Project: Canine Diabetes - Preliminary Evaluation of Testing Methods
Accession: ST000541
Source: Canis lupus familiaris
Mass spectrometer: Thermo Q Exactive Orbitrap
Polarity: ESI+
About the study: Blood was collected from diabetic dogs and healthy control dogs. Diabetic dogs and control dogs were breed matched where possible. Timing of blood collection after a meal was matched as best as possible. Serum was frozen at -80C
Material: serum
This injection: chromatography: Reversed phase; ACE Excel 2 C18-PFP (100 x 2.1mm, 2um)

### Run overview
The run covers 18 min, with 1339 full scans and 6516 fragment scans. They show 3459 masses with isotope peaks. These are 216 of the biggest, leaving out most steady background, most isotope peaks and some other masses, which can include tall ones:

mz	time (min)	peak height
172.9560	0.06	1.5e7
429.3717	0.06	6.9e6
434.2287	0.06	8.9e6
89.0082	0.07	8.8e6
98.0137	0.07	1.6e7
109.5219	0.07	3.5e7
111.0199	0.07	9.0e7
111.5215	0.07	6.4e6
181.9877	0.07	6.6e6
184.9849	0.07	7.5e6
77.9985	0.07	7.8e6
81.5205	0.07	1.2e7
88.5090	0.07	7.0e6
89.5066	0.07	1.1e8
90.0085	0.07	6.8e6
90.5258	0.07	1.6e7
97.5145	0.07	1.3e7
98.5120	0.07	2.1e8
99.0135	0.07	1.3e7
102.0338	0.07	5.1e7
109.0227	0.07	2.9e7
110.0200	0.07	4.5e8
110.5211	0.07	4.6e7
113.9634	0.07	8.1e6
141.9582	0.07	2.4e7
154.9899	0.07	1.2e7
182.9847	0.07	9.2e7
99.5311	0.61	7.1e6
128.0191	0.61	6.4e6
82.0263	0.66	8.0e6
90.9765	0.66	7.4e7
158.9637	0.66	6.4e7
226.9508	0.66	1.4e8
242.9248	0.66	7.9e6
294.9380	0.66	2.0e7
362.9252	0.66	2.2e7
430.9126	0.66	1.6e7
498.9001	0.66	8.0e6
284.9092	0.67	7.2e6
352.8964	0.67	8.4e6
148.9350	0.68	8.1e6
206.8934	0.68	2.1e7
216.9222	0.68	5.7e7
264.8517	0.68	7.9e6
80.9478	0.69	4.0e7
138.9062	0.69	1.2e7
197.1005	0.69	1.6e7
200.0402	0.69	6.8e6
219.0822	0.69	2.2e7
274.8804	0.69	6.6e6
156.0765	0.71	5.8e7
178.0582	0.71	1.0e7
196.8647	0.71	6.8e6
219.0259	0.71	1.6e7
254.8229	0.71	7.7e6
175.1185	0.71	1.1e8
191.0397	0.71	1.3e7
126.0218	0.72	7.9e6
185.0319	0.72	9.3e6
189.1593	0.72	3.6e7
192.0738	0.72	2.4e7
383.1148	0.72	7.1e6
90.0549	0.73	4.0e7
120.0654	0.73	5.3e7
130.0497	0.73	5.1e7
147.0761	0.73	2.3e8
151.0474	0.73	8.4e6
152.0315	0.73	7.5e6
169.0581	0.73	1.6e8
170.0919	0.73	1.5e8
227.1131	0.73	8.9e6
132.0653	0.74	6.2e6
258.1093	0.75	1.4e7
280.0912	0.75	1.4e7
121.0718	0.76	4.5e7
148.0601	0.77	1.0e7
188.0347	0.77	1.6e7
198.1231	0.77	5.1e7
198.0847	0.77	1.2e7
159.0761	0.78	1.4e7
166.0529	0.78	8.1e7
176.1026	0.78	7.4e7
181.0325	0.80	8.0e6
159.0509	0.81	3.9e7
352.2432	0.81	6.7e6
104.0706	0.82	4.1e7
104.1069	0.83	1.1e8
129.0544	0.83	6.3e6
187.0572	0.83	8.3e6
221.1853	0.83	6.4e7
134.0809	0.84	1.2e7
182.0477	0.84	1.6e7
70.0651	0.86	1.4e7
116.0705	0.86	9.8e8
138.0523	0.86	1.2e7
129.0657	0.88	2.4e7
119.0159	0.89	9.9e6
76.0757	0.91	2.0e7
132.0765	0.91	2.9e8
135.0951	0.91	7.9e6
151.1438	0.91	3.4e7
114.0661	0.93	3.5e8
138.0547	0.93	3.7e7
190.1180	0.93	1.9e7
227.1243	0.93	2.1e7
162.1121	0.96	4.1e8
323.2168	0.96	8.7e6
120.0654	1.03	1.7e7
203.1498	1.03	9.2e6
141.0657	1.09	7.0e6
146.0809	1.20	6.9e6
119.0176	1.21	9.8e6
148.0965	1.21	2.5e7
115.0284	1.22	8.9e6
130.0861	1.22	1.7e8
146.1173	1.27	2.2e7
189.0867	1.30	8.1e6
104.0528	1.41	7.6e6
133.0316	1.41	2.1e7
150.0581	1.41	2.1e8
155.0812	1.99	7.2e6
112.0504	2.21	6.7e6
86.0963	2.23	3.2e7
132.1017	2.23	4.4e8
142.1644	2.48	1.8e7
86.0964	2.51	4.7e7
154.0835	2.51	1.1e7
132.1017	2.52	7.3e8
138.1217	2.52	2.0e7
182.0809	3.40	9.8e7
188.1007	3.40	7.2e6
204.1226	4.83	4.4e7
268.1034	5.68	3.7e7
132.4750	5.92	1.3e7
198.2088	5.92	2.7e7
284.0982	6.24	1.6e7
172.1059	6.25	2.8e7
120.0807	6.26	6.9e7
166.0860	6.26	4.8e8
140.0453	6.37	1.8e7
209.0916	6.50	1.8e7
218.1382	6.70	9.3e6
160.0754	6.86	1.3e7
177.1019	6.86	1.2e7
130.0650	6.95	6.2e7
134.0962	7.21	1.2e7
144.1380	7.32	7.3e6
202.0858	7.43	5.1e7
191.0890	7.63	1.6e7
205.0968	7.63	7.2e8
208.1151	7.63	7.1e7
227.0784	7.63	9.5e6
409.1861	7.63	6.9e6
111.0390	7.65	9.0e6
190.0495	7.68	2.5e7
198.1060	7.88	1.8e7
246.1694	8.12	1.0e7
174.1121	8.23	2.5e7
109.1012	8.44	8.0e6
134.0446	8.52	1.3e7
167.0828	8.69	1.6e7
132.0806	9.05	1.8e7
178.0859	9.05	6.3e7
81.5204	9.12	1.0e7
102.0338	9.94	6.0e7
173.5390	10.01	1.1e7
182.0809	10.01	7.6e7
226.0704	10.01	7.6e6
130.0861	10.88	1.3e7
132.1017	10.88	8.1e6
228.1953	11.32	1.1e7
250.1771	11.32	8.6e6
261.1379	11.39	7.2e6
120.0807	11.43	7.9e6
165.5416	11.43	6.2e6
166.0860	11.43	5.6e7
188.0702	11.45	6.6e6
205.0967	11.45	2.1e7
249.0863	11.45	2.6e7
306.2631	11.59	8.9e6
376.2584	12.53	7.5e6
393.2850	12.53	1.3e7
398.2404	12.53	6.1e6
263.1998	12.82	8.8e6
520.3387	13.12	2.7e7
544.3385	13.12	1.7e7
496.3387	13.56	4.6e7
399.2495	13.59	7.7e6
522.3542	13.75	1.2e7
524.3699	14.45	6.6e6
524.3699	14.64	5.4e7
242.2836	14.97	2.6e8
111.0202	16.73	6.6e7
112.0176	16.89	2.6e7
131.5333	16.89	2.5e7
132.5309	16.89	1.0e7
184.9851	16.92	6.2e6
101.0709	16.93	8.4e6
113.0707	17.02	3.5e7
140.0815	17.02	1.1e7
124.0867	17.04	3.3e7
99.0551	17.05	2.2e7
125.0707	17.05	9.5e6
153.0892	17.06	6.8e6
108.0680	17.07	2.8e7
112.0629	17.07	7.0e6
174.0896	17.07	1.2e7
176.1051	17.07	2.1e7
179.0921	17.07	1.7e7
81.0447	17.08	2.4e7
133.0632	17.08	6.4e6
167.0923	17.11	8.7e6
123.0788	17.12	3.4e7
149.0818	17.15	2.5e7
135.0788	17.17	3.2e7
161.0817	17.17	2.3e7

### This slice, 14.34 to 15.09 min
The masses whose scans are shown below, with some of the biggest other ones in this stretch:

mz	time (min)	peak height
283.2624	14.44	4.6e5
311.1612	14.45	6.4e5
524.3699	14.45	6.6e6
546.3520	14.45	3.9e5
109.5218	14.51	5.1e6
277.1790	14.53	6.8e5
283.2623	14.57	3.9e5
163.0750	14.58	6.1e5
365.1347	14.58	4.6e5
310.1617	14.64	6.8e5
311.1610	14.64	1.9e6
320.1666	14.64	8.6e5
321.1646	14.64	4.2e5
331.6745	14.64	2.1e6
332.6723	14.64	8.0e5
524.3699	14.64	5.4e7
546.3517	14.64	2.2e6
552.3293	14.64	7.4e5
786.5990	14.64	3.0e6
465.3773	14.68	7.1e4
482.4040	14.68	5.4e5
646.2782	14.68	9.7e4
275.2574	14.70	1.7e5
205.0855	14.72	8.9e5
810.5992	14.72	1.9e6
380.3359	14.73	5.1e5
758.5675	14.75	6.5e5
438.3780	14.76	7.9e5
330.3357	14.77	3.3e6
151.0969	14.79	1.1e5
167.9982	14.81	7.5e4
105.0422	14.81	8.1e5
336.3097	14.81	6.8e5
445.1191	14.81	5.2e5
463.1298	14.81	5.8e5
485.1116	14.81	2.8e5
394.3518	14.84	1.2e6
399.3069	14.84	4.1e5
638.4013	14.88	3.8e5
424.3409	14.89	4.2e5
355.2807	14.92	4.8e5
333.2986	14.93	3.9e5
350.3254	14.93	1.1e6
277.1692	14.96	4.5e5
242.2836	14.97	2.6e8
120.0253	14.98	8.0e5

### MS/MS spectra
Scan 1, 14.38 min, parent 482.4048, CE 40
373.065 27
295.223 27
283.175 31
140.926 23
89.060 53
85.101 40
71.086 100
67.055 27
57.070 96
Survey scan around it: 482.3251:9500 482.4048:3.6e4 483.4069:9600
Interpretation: Ion C25H56NO7+, likely [M+NH4]+ of C25H52O7; structure open. Likely class: Organooxygen compounds. This scan alone may not settle the call.
Peak assignments:
- m/z 283.175 C12H27O7+
- m/z 85.101 C6H13+
- m/z 71.086 C5H11+
- m/z 67.055 C5H7+
- m/z 57.070 C4H9+
Possible structures for C25H52O7 [M+NH4]+ (probability):
- CCCCCCCCCCCCCOCCOCCOCCOCCOCCOCCO 0.43
- not listed 0.57

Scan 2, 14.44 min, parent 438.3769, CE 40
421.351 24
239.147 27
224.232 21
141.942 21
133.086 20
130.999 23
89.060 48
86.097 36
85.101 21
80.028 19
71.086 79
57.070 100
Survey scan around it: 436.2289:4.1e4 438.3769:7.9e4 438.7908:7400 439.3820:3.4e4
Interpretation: The ion is C23H52NO6+. Likely class: Organooxygen compounds. This scan alone may not settle the call.
Peak assignments:
- m/z 421.351 C23H49O6+ (loss of NH3)
- m/z 85.101 C6H13+
- m/z 71.086 C5H11+
- m/z 57.070 C4H9+

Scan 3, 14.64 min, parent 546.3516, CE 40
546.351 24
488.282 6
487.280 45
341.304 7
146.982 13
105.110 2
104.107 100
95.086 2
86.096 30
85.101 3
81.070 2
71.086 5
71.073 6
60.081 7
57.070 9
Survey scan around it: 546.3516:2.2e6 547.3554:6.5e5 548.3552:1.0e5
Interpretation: Ion C26H54NNaO7P+, likely [M+Na]+ of C26H54NO7P; structure open. Likely class: Glycerophospholipids.
Peak assignments:
- m/z 546.351 C26H54NNaO7P+ (precursor)
- m/z 487.280 C23H45NaO7P+ (loss of C3H9N)
- m/z 341.304 C21H41O3+
- m/z 146.982 C2H5NaO4P+
- m/z 104.107 C5H14NO+
- m/z 86.096 C5H12N+
- m/z 71.086 C5H11+
- m/z 60.081 C3H10N+
- m/z 57.070 C4H9+

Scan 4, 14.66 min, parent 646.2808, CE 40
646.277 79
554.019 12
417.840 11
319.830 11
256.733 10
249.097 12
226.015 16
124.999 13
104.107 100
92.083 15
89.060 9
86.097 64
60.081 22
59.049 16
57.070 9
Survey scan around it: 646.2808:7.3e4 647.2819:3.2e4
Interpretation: Not annotated.

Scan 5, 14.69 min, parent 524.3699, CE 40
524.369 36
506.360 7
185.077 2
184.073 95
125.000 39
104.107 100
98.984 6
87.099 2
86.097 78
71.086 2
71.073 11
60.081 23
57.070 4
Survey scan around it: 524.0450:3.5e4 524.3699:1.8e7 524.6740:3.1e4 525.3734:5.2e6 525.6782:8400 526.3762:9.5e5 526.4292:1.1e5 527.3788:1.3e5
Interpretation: Appears at about the same time as scan 3, and together they fit one molecule, C26H54NO7P, as [M+Na]+ there and [M+H]+ here. Level 3: LPC 18:0 | C26H54NO7P | [M+H]+.
Peak assignments:
- m/z 524.369 C26H55NO7P+ (precursor)
- m/z 506.360 C26H53NO6P+ (loss of H2O)
- m/z 184.073 C5H15NO4P+
- m/z 125.000 C2H6O4P+
- m/z 104.107 C5H14NO+
- m/z 98.984 H4O4P+
- m/z 86.097 C5H12N+
- m/z 60.081 C3H10N+
- m/z 57.070 C4H9+

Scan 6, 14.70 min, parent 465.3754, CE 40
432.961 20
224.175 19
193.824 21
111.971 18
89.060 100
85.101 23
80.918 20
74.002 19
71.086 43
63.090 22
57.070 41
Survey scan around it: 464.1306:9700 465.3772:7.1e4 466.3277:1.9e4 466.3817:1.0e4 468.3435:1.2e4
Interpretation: No annotation.

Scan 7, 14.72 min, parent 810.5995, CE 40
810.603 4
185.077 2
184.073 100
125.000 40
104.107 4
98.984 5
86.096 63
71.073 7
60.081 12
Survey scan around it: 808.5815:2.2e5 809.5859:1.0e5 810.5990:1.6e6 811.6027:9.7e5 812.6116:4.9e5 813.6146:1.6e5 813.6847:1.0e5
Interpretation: phosphatidylcholine; PC 38:4; C46H84NO8P; [M+H]+.
Peak assignments:
- m/z 810.603 C46H85NO8P+ (precursor)
- m/z 184.073 C5H15NO4P+
- m/z 125.000 C2H6O4P+
- m/z 98.984 H4O4P+
- m/z 86.096 C5H12N+
- m/z 60.081 C3H10N+

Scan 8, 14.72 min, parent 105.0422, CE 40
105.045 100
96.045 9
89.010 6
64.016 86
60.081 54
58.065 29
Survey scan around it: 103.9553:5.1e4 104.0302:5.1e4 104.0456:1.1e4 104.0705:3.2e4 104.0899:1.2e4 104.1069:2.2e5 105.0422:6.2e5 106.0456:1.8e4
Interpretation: Best ion formula, uncertain: C4H6N2Na+. Another ion of the same compound would help confirm this.

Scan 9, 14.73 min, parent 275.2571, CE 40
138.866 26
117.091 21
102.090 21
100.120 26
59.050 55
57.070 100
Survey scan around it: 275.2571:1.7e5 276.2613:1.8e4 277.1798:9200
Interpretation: Best ion formula, uncertain: C16H35O3+.
Peak assignments:
- m/z 117.091 C6H13O2+
- m/z 59.050 C3H7O+
- m/z 57.070 C4H9+

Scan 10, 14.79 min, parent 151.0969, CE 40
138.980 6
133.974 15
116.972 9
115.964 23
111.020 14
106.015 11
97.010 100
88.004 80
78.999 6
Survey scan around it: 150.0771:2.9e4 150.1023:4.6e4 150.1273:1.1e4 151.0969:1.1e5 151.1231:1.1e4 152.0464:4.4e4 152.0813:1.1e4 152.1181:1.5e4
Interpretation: The ion is C6H15O4+. Much of the strong signal is not assigned to this ion.

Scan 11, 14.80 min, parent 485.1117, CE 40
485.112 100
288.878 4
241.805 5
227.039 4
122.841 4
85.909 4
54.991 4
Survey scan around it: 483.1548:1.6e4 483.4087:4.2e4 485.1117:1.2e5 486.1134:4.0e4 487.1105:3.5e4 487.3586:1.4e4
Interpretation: Best ion formula, uncertain: C23H21F3N2NaO3S+. Another ion of the same compound would help confirm this.

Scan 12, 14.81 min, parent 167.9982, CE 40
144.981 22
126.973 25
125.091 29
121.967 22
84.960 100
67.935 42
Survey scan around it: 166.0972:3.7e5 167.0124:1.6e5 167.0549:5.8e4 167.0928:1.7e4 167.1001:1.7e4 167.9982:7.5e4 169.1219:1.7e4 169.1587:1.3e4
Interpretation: Likely inorganic or metal-containing ion.

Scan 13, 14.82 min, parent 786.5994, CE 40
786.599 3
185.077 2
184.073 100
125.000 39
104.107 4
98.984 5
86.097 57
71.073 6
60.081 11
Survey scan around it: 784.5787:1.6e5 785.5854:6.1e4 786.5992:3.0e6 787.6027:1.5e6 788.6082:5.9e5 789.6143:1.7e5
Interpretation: phosphatidylcholine; PC 36:2; C44H84NO8P; [M+H]+.
Peak assignments:
- m/z 786.599 C44H85NO8P+ (precursor)
- m/z 184.073 C5H15NO4P+
- m/z 125.000 C2H6O4P+
- m/z 98.984 H4O4P+
- m/z 86.097 C5H12N+
- m/z 60.081 C3H10N+

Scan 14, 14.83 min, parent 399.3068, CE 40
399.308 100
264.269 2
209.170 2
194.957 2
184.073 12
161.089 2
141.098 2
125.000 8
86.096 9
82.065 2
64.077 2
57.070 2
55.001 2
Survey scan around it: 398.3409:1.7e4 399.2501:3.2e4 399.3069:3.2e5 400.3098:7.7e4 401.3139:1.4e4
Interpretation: No confident match or formula.

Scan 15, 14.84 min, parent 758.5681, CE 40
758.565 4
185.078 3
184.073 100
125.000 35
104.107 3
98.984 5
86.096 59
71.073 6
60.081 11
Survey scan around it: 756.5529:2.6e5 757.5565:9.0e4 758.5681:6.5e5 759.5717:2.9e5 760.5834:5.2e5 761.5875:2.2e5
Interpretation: Lipid: PC 34:2 (C42H80NO8P, [M+H]+).
Peak assignments:
- m/z 758.565 C42H81NO8P+ (precursor)
- m/z 184.073 C5H15NO4P+
- m/z 125.000 C2H6O4P+
- m/z 98.984 H4O4P+
- m/z 86.096 C5H12N+
- m/z 60.081 C3H10N+

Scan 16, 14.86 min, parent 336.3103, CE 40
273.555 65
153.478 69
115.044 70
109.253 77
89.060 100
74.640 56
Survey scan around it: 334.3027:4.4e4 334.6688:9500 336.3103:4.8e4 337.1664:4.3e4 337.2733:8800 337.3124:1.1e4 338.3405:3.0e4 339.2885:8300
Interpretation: Best ion formula, uncertain: C18H42NO4+. Another ion of the same compound would help confirm this. Much of the strong signal is not assigned to this ion.

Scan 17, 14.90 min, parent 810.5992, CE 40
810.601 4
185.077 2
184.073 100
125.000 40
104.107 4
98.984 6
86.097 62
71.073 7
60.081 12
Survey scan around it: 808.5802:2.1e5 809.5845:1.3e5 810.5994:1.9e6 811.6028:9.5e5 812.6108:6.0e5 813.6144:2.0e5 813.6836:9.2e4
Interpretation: Lipid: PC 38:4 (C46H84NO8P, [M+H]+).
Peak assignments:
- m/z 810.601 C46H85NO8P+ (precursor)
- m/z 184.073 C5H15NO4P+
- m/z 125.000 C2H6O4P+
- m/z 98.984 H4O4P+
- m/z 86.097 C5H12N+
- m/z 60.081 C3H10N+

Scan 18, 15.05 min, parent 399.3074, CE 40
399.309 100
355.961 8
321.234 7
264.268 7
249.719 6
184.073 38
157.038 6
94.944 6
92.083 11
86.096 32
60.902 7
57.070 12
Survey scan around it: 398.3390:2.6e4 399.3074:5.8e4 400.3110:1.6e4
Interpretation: Unassigned.

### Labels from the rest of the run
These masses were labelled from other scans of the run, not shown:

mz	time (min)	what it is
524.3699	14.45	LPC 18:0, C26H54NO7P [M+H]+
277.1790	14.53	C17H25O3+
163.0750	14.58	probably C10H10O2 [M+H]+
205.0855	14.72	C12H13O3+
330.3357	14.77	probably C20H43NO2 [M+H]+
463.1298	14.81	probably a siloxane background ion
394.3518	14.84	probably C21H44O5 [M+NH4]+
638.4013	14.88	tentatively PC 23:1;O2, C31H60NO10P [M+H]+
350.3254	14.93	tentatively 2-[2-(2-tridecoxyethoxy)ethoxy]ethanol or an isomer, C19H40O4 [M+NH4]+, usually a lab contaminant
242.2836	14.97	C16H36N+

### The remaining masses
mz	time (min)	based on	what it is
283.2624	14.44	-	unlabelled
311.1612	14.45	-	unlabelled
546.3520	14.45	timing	probably [M+Na]+ of the molecule that gives 524.3699 (LPC 18:0)
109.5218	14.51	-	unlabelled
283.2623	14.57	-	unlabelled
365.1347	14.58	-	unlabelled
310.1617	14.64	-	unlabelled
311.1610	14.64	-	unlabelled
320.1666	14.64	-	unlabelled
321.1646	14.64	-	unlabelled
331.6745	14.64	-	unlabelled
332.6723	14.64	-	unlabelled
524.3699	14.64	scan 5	LPC 18:0, C26H54NO7P [M+H]+
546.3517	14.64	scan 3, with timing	probably [M+Na]+ of the molecule that gives 524.3699 (LPC 18:0)
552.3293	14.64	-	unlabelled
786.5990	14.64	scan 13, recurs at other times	PC 36:2, C44H84NO8P [M+H]+ (perhaps background, or a peak's tail)
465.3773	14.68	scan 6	unlabelled
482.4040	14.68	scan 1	probably C25H52O7 [M+NH4]+
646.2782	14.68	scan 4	unlabelled
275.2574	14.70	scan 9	tentatively C16H35O3+
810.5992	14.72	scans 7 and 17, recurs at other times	PC 38:4, C46H84NO8P [M+H]+ (perhaps background, or a peak's tail)
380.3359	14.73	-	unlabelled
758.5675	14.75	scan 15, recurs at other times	PC 34:2, C42H80NO8P [M+H]+ (perhaps background, or a peak's tail)
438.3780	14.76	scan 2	probably C23H52NO6+
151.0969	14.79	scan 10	probably C6H15O4+ (the spectrum may be mixed)
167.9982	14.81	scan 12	probably an inorganic or metal-containing ion
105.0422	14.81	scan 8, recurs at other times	tentatively C4H6N2Na+ (perhaps background, or a peak's tail)
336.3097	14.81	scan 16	tentatively C18H42NO4+ (the spectrum may be mixed)
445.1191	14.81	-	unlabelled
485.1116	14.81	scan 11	tentatively C23H21F3N2NaO3S+
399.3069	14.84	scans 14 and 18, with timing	probably [M+Na]+ of the molecule that gives 394.3518 (C21H44O5)
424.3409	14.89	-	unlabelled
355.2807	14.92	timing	probably [M+Na]+ of the molecule that gives 350.3254 (tentatively 2-[2-(2-tridecoxyethoxy)ethoxy]ethanol or an isomer), usually a lab contaminant
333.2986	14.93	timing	probably [M+H]+ of the molecule that gives 350.3254 (tentatively 2-[2-(2-tridecoxyethoxy)ethoxy]ethanol or an isomer), usually a lab contaminant
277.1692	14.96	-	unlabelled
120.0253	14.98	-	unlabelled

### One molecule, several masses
- At 14.45 min, 2 masses probably come from one molecule, LPC 18:0 (C26H54NO7P): 524.3699 [M+H]+ and 546.3520 [M+Na]+.
- At 14.64 min, 2 masses probably come from one molecule, LPC 18:0 (C26H54NO7P): 524.3699 [M+H]+ and 546.3517 [M+Na]+.
- At 14.84 min, 2 masses probably come from one molecule, C21H44O5: 394.3518 [M+NH4]+ and 399.3069 [M+Na]+.
- At 14.93 min, 3 masses probably come from one molecule, tentatively 2-[2-(2-tridecoxyethoxy)ethoxy]ethanol or an isomer (C19H40O4), usually a lab contaminant: 350.3254 [M+NH4]+, 333.2986 [M+H]+ and 355.2807 [M+Na]+.